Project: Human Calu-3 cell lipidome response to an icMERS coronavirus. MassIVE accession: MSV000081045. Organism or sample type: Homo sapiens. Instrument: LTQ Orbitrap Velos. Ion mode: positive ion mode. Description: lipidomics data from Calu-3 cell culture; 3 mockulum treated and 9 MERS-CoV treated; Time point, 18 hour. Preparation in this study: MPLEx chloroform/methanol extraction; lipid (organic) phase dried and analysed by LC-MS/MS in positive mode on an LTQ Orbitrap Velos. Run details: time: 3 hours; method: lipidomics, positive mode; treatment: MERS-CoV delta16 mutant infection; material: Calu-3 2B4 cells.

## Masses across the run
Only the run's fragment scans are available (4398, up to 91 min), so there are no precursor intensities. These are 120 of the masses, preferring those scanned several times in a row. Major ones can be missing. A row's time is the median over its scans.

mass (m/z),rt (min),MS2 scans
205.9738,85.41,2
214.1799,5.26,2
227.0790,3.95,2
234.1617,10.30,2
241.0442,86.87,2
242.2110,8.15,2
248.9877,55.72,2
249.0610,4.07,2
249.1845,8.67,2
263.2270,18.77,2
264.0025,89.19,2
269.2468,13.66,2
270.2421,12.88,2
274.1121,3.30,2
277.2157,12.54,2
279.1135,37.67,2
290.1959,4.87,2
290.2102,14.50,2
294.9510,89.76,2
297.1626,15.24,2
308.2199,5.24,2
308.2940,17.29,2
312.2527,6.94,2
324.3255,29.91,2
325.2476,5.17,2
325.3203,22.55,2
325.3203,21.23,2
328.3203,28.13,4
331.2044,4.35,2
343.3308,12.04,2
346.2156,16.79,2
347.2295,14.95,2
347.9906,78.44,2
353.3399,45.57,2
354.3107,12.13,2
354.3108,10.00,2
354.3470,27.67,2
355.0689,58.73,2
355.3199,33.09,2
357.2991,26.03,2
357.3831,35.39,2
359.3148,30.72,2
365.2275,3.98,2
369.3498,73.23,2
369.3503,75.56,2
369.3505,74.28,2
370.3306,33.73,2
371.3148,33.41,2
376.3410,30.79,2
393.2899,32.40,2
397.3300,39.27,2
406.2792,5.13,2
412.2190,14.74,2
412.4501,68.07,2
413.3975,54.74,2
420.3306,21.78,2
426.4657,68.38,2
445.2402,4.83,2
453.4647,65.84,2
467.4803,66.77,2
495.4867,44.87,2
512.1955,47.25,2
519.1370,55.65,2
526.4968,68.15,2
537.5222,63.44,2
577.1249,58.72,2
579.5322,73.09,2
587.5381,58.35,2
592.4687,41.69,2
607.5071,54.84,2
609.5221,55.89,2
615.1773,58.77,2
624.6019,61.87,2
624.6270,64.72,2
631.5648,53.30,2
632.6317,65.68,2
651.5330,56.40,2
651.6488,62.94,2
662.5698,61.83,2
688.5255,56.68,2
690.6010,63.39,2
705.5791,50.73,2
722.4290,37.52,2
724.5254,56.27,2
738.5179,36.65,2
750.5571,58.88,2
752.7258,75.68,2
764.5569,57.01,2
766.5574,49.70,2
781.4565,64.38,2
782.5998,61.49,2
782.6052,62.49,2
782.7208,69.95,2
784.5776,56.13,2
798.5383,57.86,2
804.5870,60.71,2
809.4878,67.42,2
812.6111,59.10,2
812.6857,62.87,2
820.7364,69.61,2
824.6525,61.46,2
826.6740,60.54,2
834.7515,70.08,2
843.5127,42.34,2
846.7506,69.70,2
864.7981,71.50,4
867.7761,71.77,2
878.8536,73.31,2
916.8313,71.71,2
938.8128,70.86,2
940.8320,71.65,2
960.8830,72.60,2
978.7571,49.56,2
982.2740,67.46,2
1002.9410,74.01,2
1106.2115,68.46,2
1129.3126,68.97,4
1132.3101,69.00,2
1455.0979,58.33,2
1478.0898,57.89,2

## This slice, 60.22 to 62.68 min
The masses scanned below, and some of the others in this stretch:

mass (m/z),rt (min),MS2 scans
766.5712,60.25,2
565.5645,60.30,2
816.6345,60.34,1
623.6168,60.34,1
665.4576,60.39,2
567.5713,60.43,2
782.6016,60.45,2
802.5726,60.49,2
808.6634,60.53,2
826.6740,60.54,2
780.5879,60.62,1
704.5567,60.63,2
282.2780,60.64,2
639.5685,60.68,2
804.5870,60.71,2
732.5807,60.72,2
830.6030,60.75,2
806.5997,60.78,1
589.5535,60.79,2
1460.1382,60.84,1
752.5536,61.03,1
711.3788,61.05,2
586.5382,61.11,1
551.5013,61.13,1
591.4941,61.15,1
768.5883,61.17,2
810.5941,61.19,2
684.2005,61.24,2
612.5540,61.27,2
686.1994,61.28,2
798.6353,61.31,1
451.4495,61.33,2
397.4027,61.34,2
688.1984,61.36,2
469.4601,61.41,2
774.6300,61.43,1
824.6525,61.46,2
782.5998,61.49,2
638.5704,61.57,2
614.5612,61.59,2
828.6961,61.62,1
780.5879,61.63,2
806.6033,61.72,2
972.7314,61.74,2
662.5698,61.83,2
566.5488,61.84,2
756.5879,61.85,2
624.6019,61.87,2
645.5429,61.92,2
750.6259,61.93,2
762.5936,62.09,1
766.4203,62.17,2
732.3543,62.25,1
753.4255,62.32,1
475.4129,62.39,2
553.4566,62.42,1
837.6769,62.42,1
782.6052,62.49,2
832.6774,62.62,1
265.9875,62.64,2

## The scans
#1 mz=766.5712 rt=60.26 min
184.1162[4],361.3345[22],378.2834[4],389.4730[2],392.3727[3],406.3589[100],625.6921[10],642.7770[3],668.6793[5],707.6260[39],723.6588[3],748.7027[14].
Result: Tentative composition C44H81NO7P+. Estimated probability 0.71.
Annotated peaks:
  m/z 361.3345 C24H43NO+•

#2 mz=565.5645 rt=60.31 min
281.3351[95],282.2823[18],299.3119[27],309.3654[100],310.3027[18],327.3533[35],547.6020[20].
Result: The ion is C36H73N2O2+. This scan alone may not settle the call. Some main peaks are unassigned, so the spectrum may be mixed.

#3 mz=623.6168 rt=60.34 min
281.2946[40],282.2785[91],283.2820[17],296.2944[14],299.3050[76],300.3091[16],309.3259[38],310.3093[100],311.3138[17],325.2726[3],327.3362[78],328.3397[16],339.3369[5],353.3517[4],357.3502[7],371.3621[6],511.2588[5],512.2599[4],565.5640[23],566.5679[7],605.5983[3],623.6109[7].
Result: Tentative composition C38H79N4O2+. This scan alone may not settle the call. Estimated probability 0.70.
Candidates for C38H78N4O2 [M+H]+, with the chance of each:
  CCCCCCCCCCCCCCCC(=O)NCCNCCNCCNC(=O)CCCCCCCCCCCCCCC (27%)
  none of these (73%)
Annotated peaks:
  m/z 281.2946 C18H37N2+
  m/z 282.2785 C18H36NO+
  m/z 296.2944 C19H38NO+
  m/z 299.3050 C18H39N2O+
  m/z 309.3259 C20H41N2+
  m/z 310.3093 C20H40NO+
  m/z 327.3362 C20H43N2O+
  m/z 339.3369 C21H43N2O+
  m/z 371.3621 C22H47N2O2+
  m/z 565.5640 C36H73N2O2+ (loss of C2H6N2)

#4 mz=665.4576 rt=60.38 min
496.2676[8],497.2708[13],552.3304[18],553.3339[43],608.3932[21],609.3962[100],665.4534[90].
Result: Neutral losses: C4H8 to 609.3962. Formula candidates: C38H65O9+, score 0.15. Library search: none.

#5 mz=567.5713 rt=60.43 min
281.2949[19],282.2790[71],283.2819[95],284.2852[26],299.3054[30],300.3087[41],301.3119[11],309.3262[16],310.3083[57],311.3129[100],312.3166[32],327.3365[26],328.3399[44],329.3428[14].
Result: The ion is C36H73N2O2+. The selected precursor is its M+2 isotope peak.

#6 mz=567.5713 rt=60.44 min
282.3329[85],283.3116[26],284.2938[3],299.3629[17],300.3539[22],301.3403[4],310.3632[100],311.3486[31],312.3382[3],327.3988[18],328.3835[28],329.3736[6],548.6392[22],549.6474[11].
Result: Tentative composition C36H73N2O2+. The selected precursor is its M+2 isotope peak.

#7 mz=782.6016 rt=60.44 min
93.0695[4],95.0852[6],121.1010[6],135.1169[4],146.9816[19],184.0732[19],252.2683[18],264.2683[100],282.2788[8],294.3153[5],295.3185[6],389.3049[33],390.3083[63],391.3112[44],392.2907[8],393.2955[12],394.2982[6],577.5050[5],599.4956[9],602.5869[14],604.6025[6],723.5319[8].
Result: Tentatively the lipid PE 40:2 (C45H86NO8P, [M+H-H2O]+). This scan alone may not settle the call. Estimated probability 0.66.
Annotated peaks:
  m/z 95.0852 C7H11+
  m/z 121.1010 C9H13+
  m/z 184.0732 C5H15NO4P+
  m/z 252.2683 C17H34N+
  m/z 264.2683 C18H34N+
  m/z 282.2788 C18H36NO+
  m/z 294.3153 C20H40N+
  m/z 389.3049 C25H41O3+
  m/z 392.2907 C20H43NO4P+
  m/z 602.5869 C40H76NO2+ (loss of C5H9O5P)
  m/z 604.6025 C40H78NO2+ (loss of C5H7O5P)
  m/z 723.5319 C42H76O7P+ (loss of C3H9N)

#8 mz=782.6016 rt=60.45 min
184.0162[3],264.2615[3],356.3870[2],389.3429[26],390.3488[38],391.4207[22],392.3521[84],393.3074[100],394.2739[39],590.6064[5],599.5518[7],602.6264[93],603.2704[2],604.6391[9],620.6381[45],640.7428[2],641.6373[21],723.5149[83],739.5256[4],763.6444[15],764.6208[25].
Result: Tentative composition C45H85NO7P+. This scan alone may not settle the call.

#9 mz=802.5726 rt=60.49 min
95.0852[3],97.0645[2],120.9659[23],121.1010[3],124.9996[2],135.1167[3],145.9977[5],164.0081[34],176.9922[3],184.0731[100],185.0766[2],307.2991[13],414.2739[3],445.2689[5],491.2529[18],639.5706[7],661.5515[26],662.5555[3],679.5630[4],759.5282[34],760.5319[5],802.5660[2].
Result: Tentative composition C45H82NNaO7P+. Estimated probability 0.88.
Annotated peaks:
  m/z 145.9977 C2H6NNaO3P+
  m/z 164.0081 C2H8NNaO4P+
  m/z 307.2991 C21H39O+
  m/z 491.2529 C25H41NaO6P+
  m/z 661.5515 C43H74NaO3+ (loss of C2H8NO4P)
  m/z 759.5282 C43H77NaO7P+ (loss of C2H5N)
  m/z 802.5660 C45H82NNaO7P+ precursor

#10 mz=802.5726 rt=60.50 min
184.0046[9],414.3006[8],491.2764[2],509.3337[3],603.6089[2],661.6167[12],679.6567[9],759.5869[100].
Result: Tentative composition C45H82NNaO7P+. Another ion of the same compound would help confirm this. Some main peaks are unassigned, so the spectrum may be mixed.

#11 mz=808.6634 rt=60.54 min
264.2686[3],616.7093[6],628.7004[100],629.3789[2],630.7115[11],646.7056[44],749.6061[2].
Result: The ion is C48H90NO8+. This scan alone may not settle the call. Some main peaks are unassigned, so the spectrum may be mixed.

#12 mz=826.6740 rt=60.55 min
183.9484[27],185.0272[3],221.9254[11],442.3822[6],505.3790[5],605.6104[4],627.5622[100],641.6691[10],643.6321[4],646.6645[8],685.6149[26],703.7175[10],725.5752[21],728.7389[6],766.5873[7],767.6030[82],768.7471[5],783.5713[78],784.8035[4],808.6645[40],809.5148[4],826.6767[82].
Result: Tentative composition C48H92NO9+.

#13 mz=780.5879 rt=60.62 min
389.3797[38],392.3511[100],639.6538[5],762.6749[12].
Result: Tentatively the lipid PE 40:3 (C45H84NO8P, [M+H-H2O]+). Estimated probability 0.51.
Annotated peaks:
  m/z 392.3511 C25H46NO2+

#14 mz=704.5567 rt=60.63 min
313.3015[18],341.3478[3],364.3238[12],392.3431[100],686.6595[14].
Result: Tentative composition C39H79NO7P+. This scan alone may not settle the call.

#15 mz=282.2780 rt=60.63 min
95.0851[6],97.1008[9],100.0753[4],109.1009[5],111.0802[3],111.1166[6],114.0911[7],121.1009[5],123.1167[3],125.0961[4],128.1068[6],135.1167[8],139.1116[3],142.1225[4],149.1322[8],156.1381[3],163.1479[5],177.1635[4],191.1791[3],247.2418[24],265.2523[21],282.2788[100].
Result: Tentatively the lipid FA 18:1 amide (C18H35NO, [M+H]+). Estimated probability 0.61.
Annotated peaks:
  m/z 95.0851 C7H11+ (loss of C11H25NO)
  m/z 97.1008 C7H13+ (loss of C11H23NO)
  m/z 100.0753 C5H10NO+ (loss of C13H26)
  m/z 109.1009 C8H13+ (loss of C10H23NO)
  m/z 111.0802 C7H11O+ (loss of C11H25N)
  m/z 111.1166 C8H15+ (loss of C10H21NO)
  m/z 114.0911 C6H12NO+ (loss of C12H24)
  m/z 121.1009 C9H13+
  m/z 123.1167 C9H15+ (loss of C9H21NO)
  m/z 125.0961 C8H13O+ (loss of C10H23N)
  m/z 128.1068 C7H14NO+ (loss of C11H22)
  m/z 135.1167 C10H15+
  m/z 139.1116 C9H15O+ (loss of C9H21N)
  m/z 142.1225 C8H16NO+ (loss of C10H20)
  m/z 149.1322 C11H17+
  m/z 156.1381 C9H18NO+ (loss of C9H18)
  m/z 247.2418 C18H31+ (loss of H2O + NH3)
  m/z 265.2523 C18H33O+ (loss of NH3)
  m/z 282.2788 C18H36NO+ precursor

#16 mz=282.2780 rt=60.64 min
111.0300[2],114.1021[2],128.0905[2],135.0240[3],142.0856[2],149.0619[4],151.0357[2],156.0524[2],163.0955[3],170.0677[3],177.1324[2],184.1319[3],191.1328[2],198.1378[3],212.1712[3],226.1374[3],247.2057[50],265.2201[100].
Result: The ion is C18H36NO+. This scan alone may not settle the call. Some main peaks are unassigned, so the spectrum may be mixed.

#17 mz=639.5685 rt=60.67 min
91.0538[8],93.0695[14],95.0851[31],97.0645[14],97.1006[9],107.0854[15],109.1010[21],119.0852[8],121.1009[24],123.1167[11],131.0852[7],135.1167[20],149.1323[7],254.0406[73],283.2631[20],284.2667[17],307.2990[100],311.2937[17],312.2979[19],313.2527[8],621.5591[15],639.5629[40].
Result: Tentative composition C43H75O3+.
Annotated peaks:
  m/z 91.0538 C7H7+
  m/z 93.0695 C7H9+
  m/z 95.0851 C7H11+
  m/z 97.0645 C6H9O+
  m/z 97.1006 C7H13+
  m/z 107.0854 C8H11+
  m/z 109.1010 C8H13+
  m/z 119.0852 C9H11+
  m/z 121.1009 C9H13+
  m/z 123.1167 C9H15+
  m/z 131.0852 C10H11+
  m/z 135.1167 C10H15+
  m/z 149.1323 C11H17+
  m/z 283.2631 C18H35O2+
  m/z 307.2990 C21H39O+
  m/z 311.2937 C20H39O2+
  m/z 313.2527 C22H33O+
  m/z 621.5591 C43H73O2+ (loss of H2O)
  m/z 639.5629 C43H75O3+ precursor

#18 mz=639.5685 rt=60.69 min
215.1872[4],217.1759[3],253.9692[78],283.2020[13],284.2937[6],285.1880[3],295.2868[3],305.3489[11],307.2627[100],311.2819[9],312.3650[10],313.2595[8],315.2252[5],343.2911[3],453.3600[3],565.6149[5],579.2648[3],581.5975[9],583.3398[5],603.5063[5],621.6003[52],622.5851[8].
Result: Tentative composition C43H75O3+. This scan alone may not settle the call.

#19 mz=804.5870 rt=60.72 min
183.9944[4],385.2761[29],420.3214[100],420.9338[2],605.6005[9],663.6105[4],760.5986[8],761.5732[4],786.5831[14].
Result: The ion is C47H83NO7P+. This scan alone may not settle the call. Estimated probability 0.96.
Annotated peaks:
  m/z 385.2761 C28H35N+•
  m/z 420.3214 C22H47NO4P+
  m/z 605.6005 C44H77+ (loss of C3H6NO7P)
  m/z 760.5986 C46H83NO5P+ (loss of CO2)

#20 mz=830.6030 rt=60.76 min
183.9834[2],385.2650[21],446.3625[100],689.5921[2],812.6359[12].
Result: Tentative composition C49H85NO7P+. Estimated probability 0.71.
Annotated peaks:
  m/z 446.3625 C28H48NO3+

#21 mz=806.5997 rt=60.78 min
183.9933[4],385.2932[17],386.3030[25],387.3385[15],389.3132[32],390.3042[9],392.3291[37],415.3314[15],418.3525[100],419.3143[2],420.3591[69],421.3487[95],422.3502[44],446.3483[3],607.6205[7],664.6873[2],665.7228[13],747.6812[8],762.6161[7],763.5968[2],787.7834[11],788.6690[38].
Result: Tentative composition C47H85NO7P+. This scan alone may not settle the call.

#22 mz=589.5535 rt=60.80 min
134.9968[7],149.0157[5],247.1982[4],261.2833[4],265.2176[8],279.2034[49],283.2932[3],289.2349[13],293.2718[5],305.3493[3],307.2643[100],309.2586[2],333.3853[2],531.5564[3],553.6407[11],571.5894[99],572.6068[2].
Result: The ion is C39H73O3+. This scan alone may not settle the call.

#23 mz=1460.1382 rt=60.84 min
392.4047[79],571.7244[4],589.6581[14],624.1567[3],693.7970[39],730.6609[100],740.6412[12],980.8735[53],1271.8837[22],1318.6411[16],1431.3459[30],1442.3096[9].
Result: Tentative composition C82H161N2O14P2+. Another ion of the same compound would help confirm this. Some main peaks are unassigned, so the spectrum may be mixed.

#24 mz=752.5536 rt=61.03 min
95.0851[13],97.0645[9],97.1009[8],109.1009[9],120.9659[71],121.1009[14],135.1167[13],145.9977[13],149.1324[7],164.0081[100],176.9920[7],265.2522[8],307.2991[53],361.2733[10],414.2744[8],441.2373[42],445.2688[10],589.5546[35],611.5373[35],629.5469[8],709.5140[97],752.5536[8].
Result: Neutral losses: C2H8NO4P to 611.5373. Low-mass fragments fit 149.1324 C11H17+, 135.1167 C10H15+, 121.1009 C9H13+, 109.1009 C8H13+, 97.1009 C7H13+, 97.0645 C6H9O+, 95.0851 C7H11+. No confident formula. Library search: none.

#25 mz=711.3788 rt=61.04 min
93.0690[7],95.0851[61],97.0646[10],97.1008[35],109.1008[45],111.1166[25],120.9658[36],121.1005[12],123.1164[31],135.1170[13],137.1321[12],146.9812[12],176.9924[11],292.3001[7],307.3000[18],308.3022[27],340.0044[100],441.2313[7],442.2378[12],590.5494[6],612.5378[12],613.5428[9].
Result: Low-mass fragments fit 137.1321 C10H17+, 135.1170 C10H15+, 123.1164 C9H15+, 121.1005 C9H13+, 111.1166 C8H15+, 109.1008 C8H13+, 97.1008 C7H13+, 97.0646 C6H9O+, 95.0851 C7H11+, 93.0690 C7H9+. No confident formula. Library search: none.

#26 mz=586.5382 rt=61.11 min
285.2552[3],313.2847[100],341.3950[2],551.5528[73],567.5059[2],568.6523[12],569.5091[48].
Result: The ion is C35H72NO5+. This scan alone may not settle the call. Some main peaks are unassigned, so the spectrum may be mixed.

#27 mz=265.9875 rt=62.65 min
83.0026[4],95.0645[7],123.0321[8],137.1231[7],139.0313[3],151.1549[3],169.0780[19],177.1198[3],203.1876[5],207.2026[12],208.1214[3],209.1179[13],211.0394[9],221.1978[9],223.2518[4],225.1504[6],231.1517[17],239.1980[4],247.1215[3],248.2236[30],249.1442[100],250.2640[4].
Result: Reads as inorganic or metal-containing ion. This scan alone may not settle the call. Estimated probability 0.78.

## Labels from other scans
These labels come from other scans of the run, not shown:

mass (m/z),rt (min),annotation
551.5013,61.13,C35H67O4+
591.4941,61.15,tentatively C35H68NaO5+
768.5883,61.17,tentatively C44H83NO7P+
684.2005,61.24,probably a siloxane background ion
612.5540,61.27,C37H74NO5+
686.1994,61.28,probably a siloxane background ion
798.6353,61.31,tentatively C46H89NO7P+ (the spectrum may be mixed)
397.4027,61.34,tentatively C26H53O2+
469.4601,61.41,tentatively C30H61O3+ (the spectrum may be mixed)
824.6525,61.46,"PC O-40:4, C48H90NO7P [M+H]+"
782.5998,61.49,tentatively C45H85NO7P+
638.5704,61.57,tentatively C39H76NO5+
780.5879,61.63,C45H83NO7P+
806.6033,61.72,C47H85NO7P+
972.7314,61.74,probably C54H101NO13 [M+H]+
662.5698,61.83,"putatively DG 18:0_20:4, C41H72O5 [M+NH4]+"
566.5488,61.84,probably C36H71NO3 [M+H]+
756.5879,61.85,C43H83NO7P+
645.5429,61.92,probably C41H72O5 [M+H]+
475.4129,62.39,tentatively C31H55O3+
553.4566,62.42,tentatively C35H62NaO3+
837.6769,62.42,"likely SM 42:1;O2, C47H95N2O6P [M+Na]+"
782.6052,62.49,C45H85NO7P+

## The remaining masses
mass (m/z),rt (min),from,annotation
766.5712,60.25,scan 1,tentatively C44H81NO7P+
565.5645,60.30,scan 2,probably C36H73N2O2+ (the spectrum may be mixed)
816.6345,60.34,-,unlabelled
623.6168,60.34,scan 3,tentatively C38H79N4O2+
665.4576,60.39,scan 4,unlabelled
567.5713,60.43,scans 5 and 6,perhaps an isotope peak of C36H73N2O2+
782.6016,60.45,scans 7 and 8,"tentatively PE 40:2, C45H86NO8P [M+H-H2O]+"
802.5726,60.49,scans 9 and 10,tentatively C45H82NNaO7P+
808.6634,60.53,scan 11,probably C48H90NO8+ (the spectrum may be mixed)
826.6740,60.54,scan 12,tentatively C48H92NO9+
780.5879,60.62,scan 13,"tentatively PE 40:3, C45H84NO8P [M+H-H2O]+"
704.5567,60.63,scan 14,tentatively C39H79NO7P+
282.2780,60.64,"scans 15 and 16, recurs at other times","tentatively FA 18:1 amide, C18H35NO [M+H]+, usually a lab contaminant (perhaps background, or a peak's tail)"
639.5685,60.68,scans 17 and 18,tentatively C43H75O3+
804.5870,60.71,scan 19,probably C47H83NO7P+
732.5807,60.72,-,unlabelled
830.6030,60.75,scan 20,tentatively C49H85NO7P+
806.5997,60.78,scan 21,tentatively C47H85NO7P+
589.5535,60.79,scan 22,probably C39H73O3+
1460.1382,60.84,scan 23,tentatively C82H161N2O14P2+ (the spectrum may be mixed)
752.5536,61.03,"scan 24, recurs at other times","unlabelled (perhaps background, or a peak's tail)"
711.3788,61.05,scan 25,unlabelled
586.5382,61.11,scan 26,probably C35H72NO5+ (the spectrum may be mixed)
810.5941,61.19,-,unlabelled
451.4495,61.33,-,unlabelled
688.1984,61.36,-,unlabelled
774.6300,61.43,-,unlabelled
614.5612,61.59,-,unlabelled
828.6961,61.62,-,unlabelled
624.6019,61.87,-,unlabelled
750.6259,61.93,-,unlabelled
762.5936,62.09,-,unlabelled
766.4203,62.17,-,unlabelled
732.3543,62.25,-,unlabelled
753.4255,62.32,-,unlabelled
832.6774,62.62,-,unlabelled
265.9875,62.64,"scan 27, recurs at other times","probably an inorganic or metal-containing ion (perhaps background, or a peak's tail)"